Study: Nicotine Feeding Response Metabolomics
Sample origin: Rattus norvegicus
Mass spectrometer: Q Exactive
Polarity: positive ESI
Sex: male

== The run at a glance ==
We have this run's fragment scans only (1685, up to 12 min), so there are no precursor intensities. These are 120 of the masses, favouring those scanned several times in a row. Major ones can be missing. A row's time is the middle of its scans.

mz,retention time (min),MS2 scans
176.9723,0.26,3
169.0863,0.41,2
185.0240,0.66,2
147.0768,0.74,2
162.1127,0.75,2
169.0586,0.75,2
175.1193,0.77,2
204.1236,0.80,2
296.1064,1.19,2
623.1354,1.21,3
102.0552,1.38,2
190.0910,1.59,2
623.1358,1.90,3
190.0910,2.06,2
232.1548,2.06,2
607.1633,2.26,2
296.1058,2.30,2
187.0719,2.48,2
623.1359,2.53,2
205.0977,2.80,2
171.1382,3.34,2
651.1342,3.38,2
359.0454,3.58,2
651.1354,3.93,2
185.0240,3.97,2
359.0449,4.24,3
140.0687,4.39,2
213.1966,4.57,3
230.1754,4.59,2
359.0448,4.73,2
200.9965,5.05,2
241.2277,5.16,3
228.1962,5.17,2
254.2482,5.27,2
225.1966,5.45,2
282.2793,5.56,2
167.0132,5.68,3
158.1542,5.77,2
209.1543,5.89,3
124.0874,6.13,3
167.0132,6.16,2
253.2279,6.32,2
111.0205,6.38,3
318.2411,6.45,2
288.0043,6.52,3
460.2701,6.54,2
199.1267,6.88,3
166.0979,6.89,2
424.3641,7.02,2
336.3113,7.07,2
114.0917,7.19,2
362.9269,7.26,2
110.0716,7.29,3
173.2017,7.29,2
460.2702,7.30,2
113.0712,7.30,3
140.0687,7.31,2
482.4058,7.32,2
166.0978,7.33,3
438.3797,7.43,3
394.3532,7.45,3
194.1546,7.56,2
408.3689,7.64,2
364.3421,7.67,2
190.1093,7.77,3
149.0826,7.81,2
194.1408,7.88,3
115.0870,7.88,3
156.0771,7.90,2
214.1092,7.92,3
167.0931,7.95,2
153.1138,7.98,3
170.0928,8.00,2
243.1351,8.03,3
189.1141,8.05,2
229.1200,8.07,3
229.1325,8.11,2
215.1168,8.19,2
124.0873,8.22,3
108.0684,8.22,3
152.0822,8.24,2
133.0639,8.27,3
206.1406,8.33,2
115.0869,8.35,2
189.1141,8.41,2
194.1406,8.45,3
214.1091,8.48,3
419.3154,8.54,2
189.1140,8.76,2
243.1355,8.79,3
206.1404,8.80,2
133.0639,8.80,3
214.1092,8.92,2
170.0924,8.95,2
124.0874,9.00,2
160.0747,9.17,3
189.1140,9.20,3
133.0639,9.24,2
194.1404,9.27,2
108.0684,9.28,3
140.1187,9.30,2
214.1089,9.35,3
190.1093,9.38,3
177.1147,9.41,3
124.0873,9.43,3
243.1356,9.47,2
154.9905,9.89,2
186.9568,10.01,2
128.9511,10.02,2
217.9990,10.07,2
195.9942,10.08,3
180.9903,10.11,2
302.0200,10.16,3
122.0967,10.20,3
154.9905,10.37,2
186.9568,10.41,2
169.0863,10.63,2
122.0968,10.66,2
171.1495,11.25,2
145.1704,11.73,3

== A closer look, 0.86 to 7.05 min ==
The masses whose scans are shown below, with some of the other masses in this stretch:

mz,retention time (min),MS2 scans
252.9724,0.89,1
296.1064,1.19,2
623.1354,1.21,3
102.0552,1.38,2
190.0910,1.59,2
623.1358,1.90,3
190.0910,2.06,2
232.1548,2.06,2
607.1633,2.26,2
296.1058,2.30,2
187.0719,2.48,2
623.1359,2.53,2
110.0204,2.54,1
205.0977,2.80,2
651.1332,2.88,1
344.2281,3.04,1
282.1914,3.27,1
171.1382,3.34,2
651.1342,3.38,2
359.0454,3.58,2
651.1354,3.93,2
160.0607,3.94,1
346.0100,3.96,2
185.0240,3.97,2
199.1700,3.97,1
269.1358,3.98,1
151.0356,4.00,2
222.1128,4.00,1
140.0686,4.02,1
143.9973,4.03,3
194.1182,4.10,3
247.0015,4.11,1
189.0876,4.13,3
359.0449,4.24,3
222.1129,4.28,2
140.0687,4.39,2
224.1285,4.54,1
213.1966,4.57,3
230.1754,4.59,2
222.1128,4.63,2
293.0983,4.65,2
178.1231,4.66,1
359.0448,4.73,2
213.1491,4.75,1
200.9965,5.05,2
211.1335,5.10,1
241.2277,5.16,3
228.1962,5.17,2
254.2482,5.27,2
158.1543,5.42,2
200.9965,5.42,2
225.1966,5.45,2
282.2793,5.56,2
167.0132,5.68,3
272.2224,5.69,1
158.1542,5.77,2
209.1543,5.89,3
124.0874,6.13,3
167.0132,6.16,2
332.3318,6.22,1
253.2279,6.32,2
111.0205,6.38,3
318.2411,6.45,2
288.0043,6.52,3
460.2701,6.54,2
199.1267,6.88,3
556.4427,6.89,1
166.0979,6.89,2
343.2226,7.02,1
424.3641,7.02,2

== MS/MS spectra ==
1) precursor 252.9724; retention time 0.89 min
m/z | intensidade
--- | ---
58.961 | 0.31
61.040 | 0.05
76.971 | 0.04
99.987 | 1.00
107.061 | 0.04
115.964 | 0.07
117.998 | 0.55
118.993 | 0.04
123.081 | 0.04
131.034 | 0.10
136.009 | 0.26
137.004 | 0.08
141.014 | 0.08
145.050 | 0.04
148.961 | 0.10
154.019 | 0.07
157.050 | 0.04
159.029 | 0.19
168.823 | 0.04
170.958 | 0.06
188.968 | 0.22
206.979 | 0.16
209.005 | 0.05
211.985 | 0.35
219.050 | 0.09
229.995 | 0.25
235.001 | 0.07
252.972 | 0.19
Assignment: Not annotated.

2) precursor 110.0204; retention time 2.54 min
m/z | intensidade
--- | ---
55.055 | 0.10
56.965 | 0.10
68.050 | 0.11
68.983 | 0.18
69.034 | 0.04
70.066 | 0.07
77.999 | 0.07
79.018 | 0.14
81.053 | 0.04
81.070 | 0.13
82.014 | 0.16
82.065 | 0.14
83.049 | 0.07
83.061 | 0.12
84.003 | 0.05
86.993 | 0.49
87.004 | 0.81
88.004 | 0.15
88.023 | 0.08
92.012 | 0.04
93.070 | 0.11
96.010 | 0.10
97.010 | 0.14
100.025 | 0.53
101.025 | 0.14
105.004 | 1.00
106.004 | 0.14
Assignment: Reads as inorganic or metal-containing ion. Estimated probability 0.65.

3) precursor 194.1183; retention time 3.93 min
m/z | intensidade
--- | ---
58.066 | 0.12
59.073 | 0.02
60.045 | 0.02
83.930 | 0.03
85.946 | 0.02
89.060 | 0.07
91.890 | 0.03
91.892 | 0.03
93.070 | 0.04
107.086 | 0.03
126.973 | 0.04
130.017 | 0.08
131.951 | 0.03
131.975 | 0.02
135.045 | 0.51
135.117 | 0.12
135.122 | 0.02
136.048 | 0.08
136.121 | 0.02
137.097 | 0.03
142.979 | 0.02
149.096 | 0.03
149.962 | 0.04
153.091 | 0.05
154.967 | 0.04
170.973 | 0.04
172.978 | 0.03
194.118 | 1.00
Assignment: Ion formula probably C11H16NO2+. Estimated probability 0.62.
Possible structures (probability): (3-carboxyphenyl)methyl-trimethylazanium, C[N+](C)(C)Cc1cccc(C(=O)O)c1 as [M]+ 34%; (4-carboxyphenyl)methyl-trimethylazanium, C[N+](C)(C)Cc1ccc(C(=O)O)cc1 as [M]+ 12%; 1,3-Benzodioxolylbutanamine, CCC(N)Cc1ccc2c(c1)OCO2 as [M+H]+ 5%; none of these 49%
Fragment ions: 58.066 C3H8N+; 60.045 C2H6NO+; 93.070 C7H9+; 107.086 C8H11+; 135.045 C8H7O2+; 135.117 C10H15+; 137.097 C9H13O+; 149.096 C10H13O+; 153.091 C9H13O2+; 194.118 precursor

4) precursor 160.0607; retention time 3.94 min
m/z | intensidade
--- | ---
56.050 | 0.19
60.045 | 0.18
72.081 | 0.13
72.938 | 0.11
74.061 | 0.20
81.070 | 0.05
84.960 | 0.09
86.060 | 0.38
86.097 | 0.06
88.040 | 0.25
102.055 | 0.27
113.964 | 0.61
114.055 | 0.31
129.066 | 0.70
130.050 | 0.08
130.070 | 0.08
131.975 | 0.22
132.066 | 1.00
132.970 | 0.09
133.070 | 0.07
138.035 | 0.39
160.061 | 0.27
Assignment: Ion formula C6H10NO4+; adduct and structure open. Possibly formed in the source. Estimated probability 0.98.
Fragment ions: 56.050 C3H6N+; 60.045 C2H6NO+; 72.081 C4H10N+; 74.061 C3H8NO+; 86.060 C4H8NO+; 88.040 C3H6NO2+; 102.055 C4H8NO2+; 114.055 C5H8NO2+; 130.050 C5H8NO3+; 132.066 C5H10NO3+; 160.061 precursor

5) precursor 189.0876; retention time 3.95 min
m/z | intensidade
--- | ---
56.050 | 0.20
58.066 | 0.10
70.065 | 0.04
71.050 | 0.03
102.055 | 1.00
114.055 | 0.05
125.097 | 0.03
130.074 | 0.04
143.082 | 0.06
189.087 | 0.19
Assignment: Ion formula C7H13N2O4+; adduct and structure open. Estimated probability 1.00. Class: Carboxylic acids and derivatives. Possibly formed in the source.
Fragment ions: 56.050 C3H6N+; 58.066 C3H8N+; 70.065 C4H8N+; 102.055 C4H8NO2+; 114.055 C5H8NO2+; 143.082 C6H11N2O2+; 189.087 precursor

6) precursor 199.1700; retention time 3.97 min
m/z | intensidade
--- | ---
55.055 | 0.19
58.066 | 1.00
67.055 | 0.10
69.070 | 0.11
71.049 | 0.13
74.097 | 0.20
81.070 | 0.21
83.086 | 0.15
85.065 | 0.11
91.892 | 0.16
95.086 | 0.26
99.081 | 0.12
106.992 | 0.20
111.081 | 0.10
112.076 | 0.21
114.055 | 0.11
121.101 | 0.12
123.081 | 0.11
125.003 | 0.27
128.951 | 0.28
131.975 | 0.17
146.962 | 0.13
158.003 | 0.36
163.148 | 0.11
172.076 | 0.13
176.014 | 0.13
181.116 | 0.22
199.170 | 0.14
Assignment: Ion formula C12H23O2+; adduct and structure open. A better scan would help confirm this. Some main peaks are unassigned, so the spectrum may be mixed.

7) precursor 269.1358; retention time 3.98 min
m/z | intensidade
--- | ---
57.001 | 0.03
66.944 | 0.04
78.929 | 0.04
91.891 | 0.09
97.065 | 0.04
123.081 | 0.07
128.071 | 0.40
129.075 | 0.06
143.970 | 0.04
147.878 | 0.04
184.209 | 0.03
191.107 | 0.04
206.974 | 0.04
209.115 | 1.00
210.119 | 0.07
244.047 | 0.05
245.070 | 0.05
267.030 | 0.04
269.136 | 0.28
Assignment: Ion formula probably C12H22NaO5+. A better scan would help confirm this. Estimated probability 0.79.
Fragment ions: 97.065 C6H9O+; 123.081 C8H11O+; 209.115 C10H18NaO3+; 269.136 precursor

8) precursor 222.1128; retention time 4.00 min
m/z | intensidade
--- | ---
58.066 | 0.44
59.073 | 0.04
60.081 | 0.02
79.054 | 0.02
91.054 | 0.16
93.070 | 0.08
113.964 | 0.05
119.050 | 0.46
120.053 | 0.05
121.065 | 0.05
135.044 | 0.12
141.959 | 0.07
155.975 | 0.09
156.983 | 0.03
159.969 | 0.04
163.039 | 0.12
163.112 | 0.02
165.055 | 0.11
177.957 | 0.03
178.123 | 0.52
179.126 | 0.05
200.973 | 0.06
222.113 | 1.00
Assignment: Ion formula C12H16NO3+; adduct and structure open. Estimated probability 1.00.
Fragment ions: 58.066 C3H8N+; 60.081 C3H10N+; 91.054 C7H7+; 93.070 C7H9+; 119.050 C8H7O+; 121.065 C8H9O+; 135.044 C8H7O2+; 163.039 C9H7O3+; 165.055 C9H9O3+; 178.123 C11H16NO+; 222.113 precursor

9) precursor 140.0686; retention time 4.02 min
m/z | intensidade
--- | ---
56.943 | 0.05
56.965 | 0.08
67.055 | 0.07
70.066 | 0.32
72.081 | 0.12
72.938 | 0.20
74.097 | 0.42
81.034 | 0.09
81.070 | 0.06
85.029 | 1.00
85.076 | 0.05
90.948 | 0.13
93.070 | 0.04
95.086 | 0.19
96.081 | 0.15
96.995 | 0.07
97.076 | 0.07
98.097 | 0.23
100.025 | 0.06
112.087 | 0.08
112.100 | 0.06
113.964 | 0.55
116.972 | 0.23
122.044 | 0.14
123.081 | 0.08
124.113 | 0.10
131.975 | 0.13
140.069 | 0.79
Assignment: By mass alone: 72.081 C4H10N+, 70.066 C4H8N+.

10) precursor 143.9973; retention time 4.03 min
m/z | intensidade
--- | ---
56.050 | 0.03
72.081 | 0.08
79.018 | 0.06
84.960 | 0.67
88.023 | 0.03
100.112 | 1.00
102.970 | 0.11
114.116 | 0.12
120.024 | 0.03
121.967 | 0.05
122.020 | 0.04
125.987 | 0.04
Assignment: By mass alone: 79.018 C5H3O+.

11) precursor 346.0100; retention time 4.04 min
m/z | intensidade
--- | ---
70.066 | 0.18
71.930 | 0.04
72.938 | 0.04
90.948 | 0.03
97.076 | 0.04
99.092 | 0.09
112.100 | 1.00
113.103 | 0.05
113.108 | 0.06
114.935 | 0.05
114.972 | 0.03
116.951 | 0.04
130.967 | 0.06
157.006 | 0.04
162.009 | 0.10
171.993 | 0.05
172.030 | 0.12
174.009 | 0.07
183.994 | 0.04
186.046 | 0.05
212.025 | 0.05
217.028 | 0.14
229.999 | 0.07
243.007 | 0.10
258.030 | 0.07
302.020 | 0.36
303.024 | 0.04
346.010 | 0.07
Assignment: Neutral losses: CO2 to 302.020. By mass alone: 113.108 C6H13N2+, 99.092 C5H11N2+, 70.066 C4H8N+.

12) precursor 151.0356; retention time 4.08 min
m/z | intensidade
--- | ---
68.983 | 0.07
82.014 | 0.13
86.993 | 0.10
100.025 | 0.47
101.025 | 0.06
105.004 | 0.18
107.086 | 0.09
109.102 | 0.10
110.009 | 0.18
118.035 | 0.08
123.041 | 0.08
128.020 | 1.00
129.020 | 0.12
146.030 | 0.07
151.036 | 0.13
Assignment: Probably not a sample metabolite as such: magnesium adduct ion, MgC5H7N2O2+. Estimated probability 0.79.

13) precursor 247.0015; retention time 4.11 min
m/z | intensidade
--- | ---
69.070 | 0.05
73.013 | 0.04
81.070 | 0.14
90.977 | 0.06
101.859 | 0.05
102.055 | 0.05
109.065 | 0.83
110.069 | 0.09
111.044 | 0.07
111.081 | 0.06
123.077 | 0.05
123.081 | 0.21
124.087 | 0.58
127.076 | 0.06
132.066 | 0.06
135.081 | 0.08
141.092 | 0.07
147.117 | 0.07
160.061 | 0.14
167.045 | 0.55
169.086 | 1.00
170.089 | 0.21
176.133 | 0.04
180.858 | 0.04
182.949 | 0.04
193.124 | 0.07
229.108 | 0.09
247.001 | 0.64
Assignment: Neutral losses: SO3 to 167.045. By mass alone: 111.044 C6H7O2+.

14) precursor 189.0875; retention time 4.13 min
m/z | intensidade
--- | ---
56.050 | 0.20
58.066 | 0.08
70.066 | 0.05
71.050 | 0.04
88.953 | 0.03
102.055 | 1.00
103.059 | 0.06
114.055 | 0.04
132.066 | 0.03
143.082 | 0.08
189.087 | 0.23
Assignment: Ion formula C7H13N2O4+; adduct and structure open. Estimated probability 1.00. Class: Carboxylic acids and derivatives. Possibly formed in the source.
Fragment ions: 56.050 C3H6N+; 58.066 C3H8N+; 70.066 C4H8N+; 102.055 C4H8NO2+; 143.082 C6H11N2O2+; 189.087 precursor

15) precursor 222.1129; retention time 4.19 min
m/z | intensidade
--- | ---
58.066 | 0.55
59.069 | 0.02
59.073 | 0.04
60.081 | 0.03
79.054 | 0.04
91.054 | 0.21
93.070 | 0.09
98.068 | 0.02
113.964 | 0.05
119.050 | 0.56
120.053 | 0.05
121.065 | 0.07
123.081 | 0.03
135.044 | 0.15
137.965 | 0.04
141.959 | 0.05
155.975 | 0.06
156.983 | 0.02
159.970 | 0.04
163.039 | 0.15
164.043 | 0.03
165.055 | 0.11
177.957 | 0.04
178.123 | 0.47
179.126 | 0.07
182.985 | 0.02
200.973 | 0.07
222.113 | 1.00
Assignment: Ion formula C12H16NO3+; adduct and structure open. Estimated probability 1.00.
Fragment ions: 58.066 C3H8N+; 60.081 C3H10N+; 79.054 C6H7+; 91.054 C7H7+; 93.070 C7H9+; 119.050 C8H7O+; 121.065 C8H9O+; 123.081 C8H11O+; 135.044 C8H7O2+; 163.039 C9H7O3+; 165.055 C9H9O3+; 178.123 C11H16NO+; 222.113 precursor

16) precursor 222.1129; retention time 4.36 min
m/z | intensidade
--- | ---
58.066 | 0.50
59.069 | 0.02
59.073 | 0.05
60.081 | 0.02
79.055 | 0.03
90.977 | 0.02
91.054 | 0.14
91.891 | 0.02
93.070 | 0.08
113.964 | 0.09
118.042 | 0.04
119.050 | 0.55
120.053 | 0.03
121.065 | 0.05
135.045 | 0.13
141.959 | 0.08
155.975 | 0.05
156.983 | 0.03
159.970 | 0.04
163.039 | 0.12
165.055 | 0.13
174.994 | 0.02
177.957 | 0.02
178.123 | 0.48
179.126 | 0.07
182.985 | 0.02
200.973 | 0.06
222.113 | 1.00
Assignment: Ion formula C12H16NO3+; adduct and structure open. Estimated probability 1.00.
Fragment ions: 58.066 C3H8N+; 79.055 C6H7+; 91.054 C7H7+; 93.070 C7H9+; 119.050 C8H7O+; 121.065 C8H9O+; 135.045 C8H7O2+; 163.039 C9H7O3+; 165.055 C9H9O3+; 178.123 C11H16NO+; 222.113 precursor

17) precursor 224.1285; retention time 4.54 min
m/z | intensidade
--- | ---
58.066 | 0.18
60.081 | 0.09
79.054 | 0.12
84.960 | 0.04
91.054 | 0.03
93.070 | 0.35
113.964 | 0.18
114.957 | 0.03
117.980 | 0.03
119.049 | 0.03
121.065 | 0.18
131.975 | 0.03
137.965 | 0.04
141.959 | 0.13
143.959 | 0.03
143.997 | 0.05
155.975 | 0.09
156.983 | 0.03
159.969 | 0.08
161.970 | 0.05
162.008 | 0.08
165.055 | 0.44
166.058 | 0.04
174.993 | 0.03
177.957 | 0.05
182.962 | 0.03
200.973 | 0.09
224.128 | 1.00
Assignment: Ion formula C12H18NO3+; adduct and structure open. Estimated probability 1.00.
Fragment ions: 58.066 C3H8N+; 60.081 C3H10N+; 79.054 C6H7+; 91.054 C7H7+; 93.070 C7H9+; 119.049 C8H7O+; 121.065 C8H9O+; 165.055 C9H9O3+; 224.128 precursor

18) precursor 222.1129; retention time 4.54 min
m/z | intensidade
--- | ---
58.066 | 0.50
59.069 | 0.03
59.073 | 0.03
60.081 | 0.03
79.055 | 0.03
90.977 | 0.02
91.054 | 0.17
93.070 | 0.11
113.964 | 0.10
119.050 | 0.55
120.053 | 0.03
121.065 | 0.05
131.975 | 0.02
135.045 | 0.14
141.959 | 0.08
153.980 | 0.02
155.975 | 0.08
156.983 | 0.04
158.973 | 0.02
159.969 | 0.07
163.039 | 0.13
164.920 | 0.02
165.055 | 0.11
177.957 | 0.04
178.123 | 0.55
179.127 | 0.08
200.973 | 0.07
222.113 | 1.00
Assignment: Ion formula C12H16NO3+; adduct and structure open. Estimated probability 1.00.
Fragment ions: 58.066 C3H8N+; 60.081 C3H10N+; 79.055 C6H7+; 91.054 C7H7+; 93.070 C7H9+; 119.050 C8H7O+; 121.065 C8H9O+; 135.045 C8H7O2+; 163.039 C9H7O3+; 165.055 C9H9O3+; 178.123 C11H16NO+; 222.113 precursor

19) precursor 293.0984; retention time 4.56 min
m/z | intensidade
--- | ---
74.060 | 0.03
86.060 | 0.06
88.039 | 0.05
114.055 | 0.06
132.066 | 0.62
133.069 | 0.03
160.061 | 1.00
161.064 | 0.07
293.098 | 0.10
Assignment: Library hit: EDTA; C10H16N2O8; [M+H]+; O=C(O)CN(CCN(CC(=O)O)CC(=O)O)CC(=O)O. Class: Organic acids and derivatives / Carboxylic acids and derivatives.
Fragment ions: 74.060 C3H8NO+; 86.060 C4H8NO+; 88.039 C3H6NO2+; 114.055 C5H8NO2+; 132.066 C5H10NO3+; 160.061 C6H10NO4+ from *CCN(CC(=O)O)CC(=O)O; 293.098 precursor

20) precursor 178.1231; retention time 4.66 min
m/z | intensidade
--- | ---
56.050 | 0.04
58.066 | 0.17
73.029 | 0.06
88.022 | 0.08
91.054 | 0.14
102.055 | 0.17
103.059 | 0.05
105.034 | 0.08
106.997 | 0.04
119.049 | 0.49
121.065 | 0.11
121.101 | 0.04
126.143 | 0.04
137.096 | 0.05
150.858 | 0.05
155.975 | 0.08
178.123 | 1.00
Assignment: Ion formula C11H16NO+; adduct and structure open. Estimated probability 0.99.
Possible structures for C11H16NO [M]+ (probability): (2-formylphenyl)methyl-trimethylazanium, C[N+](C)(C)Cc1ccccc1C=O 8%; [(E)-2-(4-hydroxyphenyl)ethenyl]-trimethylazanium, C[N+](C)(C)C=Cc1ccc(O)cc1 5%; none of these 87%
Fragment ions: 56.050 C3H6N+; 58.066 C3H8N+; 91.054 C7H7+; 105.034 C7H5O+; 119.049 C8H7O+; 121.065 C8H9O+; 121.101 C9H13+; 137.096 C9H13O+; 178.123 precursor

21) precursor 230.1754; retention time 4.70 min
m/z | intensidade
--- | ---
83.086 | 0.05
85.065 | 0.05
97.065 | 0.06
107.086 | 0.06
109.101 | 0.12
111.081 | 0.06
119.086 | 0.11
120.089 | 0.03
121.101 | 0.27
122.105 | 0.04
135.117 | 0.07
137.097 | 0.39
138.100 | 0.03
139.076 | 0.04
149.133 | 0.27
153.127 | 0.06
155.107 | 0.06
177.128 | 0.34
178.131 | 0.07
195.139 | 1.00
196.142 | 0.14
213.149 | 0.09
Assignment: C12H24NO3+; most likely C12H20O3 as [M+NH4]+. No structure assigned. Estimated probability 0.95. Class: Lactones.
Fragment ions: 83.086 C6H11+; 85.065 C5H9O+; 97.065 C6H9O+; 107.086 C8H11+; 109.101 C8H13+; 111.081 C7H11O+; 119.086 C9H11+; 121.101 C9H13+; 135.117 C10H15+; 137.097 C9H13O+; 149.133 C11H17+; 153.127 C10H17O+; 155.107 C9H15O2+; 177.128 C12H17O+; 195.139 C12H19O2+; 213.149 C12H21O3+

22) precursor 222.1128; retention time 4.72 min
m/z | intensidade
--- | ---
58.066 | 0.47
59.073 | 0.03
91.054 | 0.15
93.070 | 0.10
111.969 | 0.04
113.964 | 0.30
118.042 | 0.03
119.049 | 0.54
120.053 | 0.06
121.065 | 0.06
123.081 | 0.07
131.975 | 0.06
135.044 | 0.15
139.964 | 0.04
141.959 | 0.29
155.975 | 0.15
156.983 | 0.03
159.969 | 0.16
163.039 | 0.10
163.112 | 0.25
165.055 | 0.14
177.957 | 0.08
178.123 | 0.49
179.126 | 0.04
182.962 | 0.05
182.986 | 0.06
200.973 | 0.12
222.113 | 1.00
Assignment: Ion formula C12H16NO3+; adduct and structure open. Estimated probability 1.00.
Fragment ions: 58.066 C3H8N+; 91.054 C7H7+; 93.070 C7H9+; 119.049 C8H7O+; 121.065 C8H9O+; 123.081 C8H11O+; 135.044 C8H7O2+; 163.039 C9H7O3+; 163.112 C11H15O+; 165.055 C9H9O3+; 178.123 C11H16NO+; 222.113 precursor

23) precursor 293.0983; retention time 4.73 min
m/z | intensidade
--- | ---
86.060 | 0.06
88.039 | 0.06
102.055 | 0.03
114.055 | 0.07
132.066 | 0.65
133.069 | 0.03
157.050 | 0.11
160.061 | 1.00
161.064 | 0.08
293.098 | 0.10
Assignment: Putatively EDTA (C10H16N2O8, [M+H]+): O=C(O)CN(CCN(CC(=O)O)CC(=O)O)CC(=O)O. (Organic acids and derivatives / Carboxylic acids and derivatives).
Fragment ions: 86.060 C4H8NO+; 88.039 C3H6NO2+; 102.055 C4H8NO2+; 114.055 C5H8NO2+; 132.066 C5H10NO3+; 160.061 C6H10NO4+ from *CCN(CC(=O)O)CC(=O)O; 293.098 precursor

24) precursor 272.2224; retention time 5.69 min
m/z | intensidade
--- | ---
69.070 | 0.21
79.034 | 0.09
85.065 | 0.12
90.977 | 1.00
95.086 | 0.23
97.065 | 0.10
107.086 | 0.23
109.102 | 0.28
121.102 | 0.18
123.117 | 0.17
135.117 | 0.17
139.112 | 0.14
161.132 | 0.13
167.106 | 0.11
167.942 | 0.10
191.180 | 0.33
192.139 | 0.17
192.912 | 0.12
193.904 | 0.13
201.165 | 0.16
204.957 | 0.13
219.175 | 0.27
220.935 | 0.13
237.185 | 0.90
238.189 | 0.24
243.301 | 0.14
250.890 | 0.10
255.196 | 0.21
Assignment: C15H30NO3+; most likely C15H26O3 as [M+NH4]+. No structure assigned. Estimated probability 0.94.
Fragment ions: 69.070 C5H9+; 85.065 C5H9O+; 95.086 C7H11+; 97.065 C6H9O+; 107.086 C8H11+; 109.102 C8H13+; 121.102 C9H13+; 123.117 C9H15+; 135.117 C10H15+; 139.112 C9H15O+; 161.132 C12H17+; 191.180 C14H23+; 192.139 C12H18NO+; 201.165 C15H21+; 219.175 C15H23O+; 237.185 C15H25O2+; 255.196 C15H27O3+

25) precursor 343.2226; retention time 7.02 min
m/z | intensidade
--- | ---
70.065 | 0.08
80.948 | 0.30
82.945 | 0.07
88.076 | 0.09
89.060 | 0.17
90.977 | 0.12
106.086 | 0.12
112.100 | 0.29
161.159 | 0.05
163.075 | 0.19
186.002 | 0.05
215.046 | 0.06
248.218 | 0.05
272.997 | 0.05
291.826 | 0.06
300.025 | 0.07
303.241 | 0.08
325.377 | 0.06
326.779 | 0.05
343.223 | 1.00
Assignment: By mass alone: 106.086 C4H12NO2+, 89.060 C4H9O2+, 88.076 C4H10NO+, 70.065 C4H8N+.

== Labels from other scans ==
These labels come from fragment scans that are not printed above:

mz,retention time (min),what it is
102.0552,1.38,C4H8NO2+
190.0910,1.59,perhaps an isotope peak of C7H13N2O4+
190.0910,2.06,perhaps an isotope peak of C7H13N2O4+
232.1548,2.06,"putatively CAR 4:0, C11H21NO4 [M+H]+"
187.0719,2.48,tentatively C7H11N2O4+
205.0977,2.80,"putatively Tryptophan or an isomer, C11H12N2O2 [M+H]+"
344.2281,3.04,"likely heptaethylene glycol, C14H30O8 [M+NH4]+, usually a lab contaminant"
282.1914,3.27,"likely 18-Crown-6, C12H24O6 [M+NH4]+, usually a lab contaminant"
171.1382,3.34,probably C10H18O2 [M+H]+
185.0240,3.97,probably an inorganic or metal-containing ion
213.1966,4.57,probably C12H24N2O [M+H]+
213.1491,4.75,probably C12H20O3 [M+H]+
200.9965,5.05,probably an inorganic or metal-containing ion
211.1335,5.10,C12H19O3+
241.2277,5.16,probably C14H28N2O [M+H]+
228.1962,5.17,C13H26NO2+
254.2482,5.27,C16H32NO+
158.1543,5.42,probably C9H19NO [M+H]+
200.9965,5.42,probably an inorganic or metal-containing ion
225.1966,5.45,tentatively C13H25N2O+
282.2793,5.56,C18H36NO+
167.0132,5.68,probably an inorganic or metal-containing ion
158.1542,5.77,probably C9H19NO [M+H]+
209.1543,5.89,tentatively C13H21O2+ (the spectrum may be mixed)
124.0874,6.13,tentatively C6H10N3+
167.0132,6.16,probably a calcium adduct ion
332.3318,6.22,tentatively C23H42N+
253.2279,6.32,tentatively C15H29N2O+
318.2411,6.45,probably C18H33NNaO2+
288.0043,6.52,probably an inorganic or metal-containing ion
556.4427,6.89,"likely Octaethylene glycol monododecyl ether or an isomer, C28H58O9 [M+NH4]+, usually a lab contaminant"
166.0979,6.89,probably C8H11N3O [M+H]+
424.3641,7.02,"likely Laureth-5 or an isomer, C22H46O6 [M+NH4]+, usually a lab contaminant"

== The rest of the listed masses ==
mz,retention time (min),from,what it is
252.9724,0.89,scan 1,unassigned
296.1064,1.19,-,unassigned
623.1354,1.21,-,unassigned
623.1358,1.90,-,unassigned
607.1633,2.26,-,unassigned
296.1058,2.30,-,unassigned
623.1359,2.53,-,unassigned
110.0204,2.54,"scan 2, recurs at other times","probably an inorganic or metal-containing ion (perhaps background, or a peak's tail)"
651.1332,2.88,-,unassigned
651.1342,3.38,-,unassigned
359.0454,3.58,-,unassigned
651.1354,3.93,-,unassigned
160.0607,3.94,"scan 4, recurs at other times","C6H10NO4+ (perhaps background, or a peak's tail)"
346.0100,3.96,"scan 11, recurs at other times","unassigned (perhaps background, or a peak's tail)"
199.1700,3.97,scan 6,probably C12H23O2+ (the spectrum may be mixed)
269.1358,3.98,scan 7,tentatively C12H22NaO5+
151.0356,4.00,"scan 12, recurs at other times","probably a magnesium adduct ion (perhaps background, or a peak's tail)"
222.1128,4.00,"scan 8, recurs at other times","C12H16NO3+ (perhaps background, or a peak's tail)"
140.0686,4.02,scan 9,unassigned
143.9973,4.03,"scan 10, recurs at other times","unassigned (perhaps background, or a peak's tail)"
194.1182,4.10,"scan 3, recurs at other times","tentatively C11H16NO2+ (perhaps background, or a peak's tail)"
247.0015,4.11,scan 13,unassigned
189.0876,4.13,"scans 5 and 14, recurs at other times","C7H13N2O4+ (perhaps background, or a peak's tail)"
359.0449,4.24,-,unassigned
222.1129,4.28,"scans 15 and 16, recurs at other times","C12H16NO3+ (perhaps background, or a peak's tail)"
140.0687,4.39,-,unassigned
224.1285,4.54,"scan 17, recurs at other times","C12H18NO3+ (perhaps background, or a peak's tail)"
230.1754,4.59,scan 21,probably C12H20O3 [M+NH4]+
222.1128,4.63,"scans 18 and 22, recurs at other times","C12H16NO3+ (perhaps background, or a peak's tail)"
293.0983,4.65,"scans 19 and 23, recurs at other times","putatively EDTA, C10H16N2O8 [M+H]+, usually a lab contaminant (perhaps background, or a peak's tail)"
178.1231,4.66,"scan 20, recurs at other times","C11H16NO+ (perhaps background, or a peak's tail)"
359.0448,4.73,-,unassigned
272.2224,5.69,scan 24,probably C15H26O3 [M+NH4]+
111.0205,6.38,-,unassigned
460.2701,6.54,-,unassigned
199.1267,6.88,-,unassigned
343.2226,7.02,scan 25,unassigned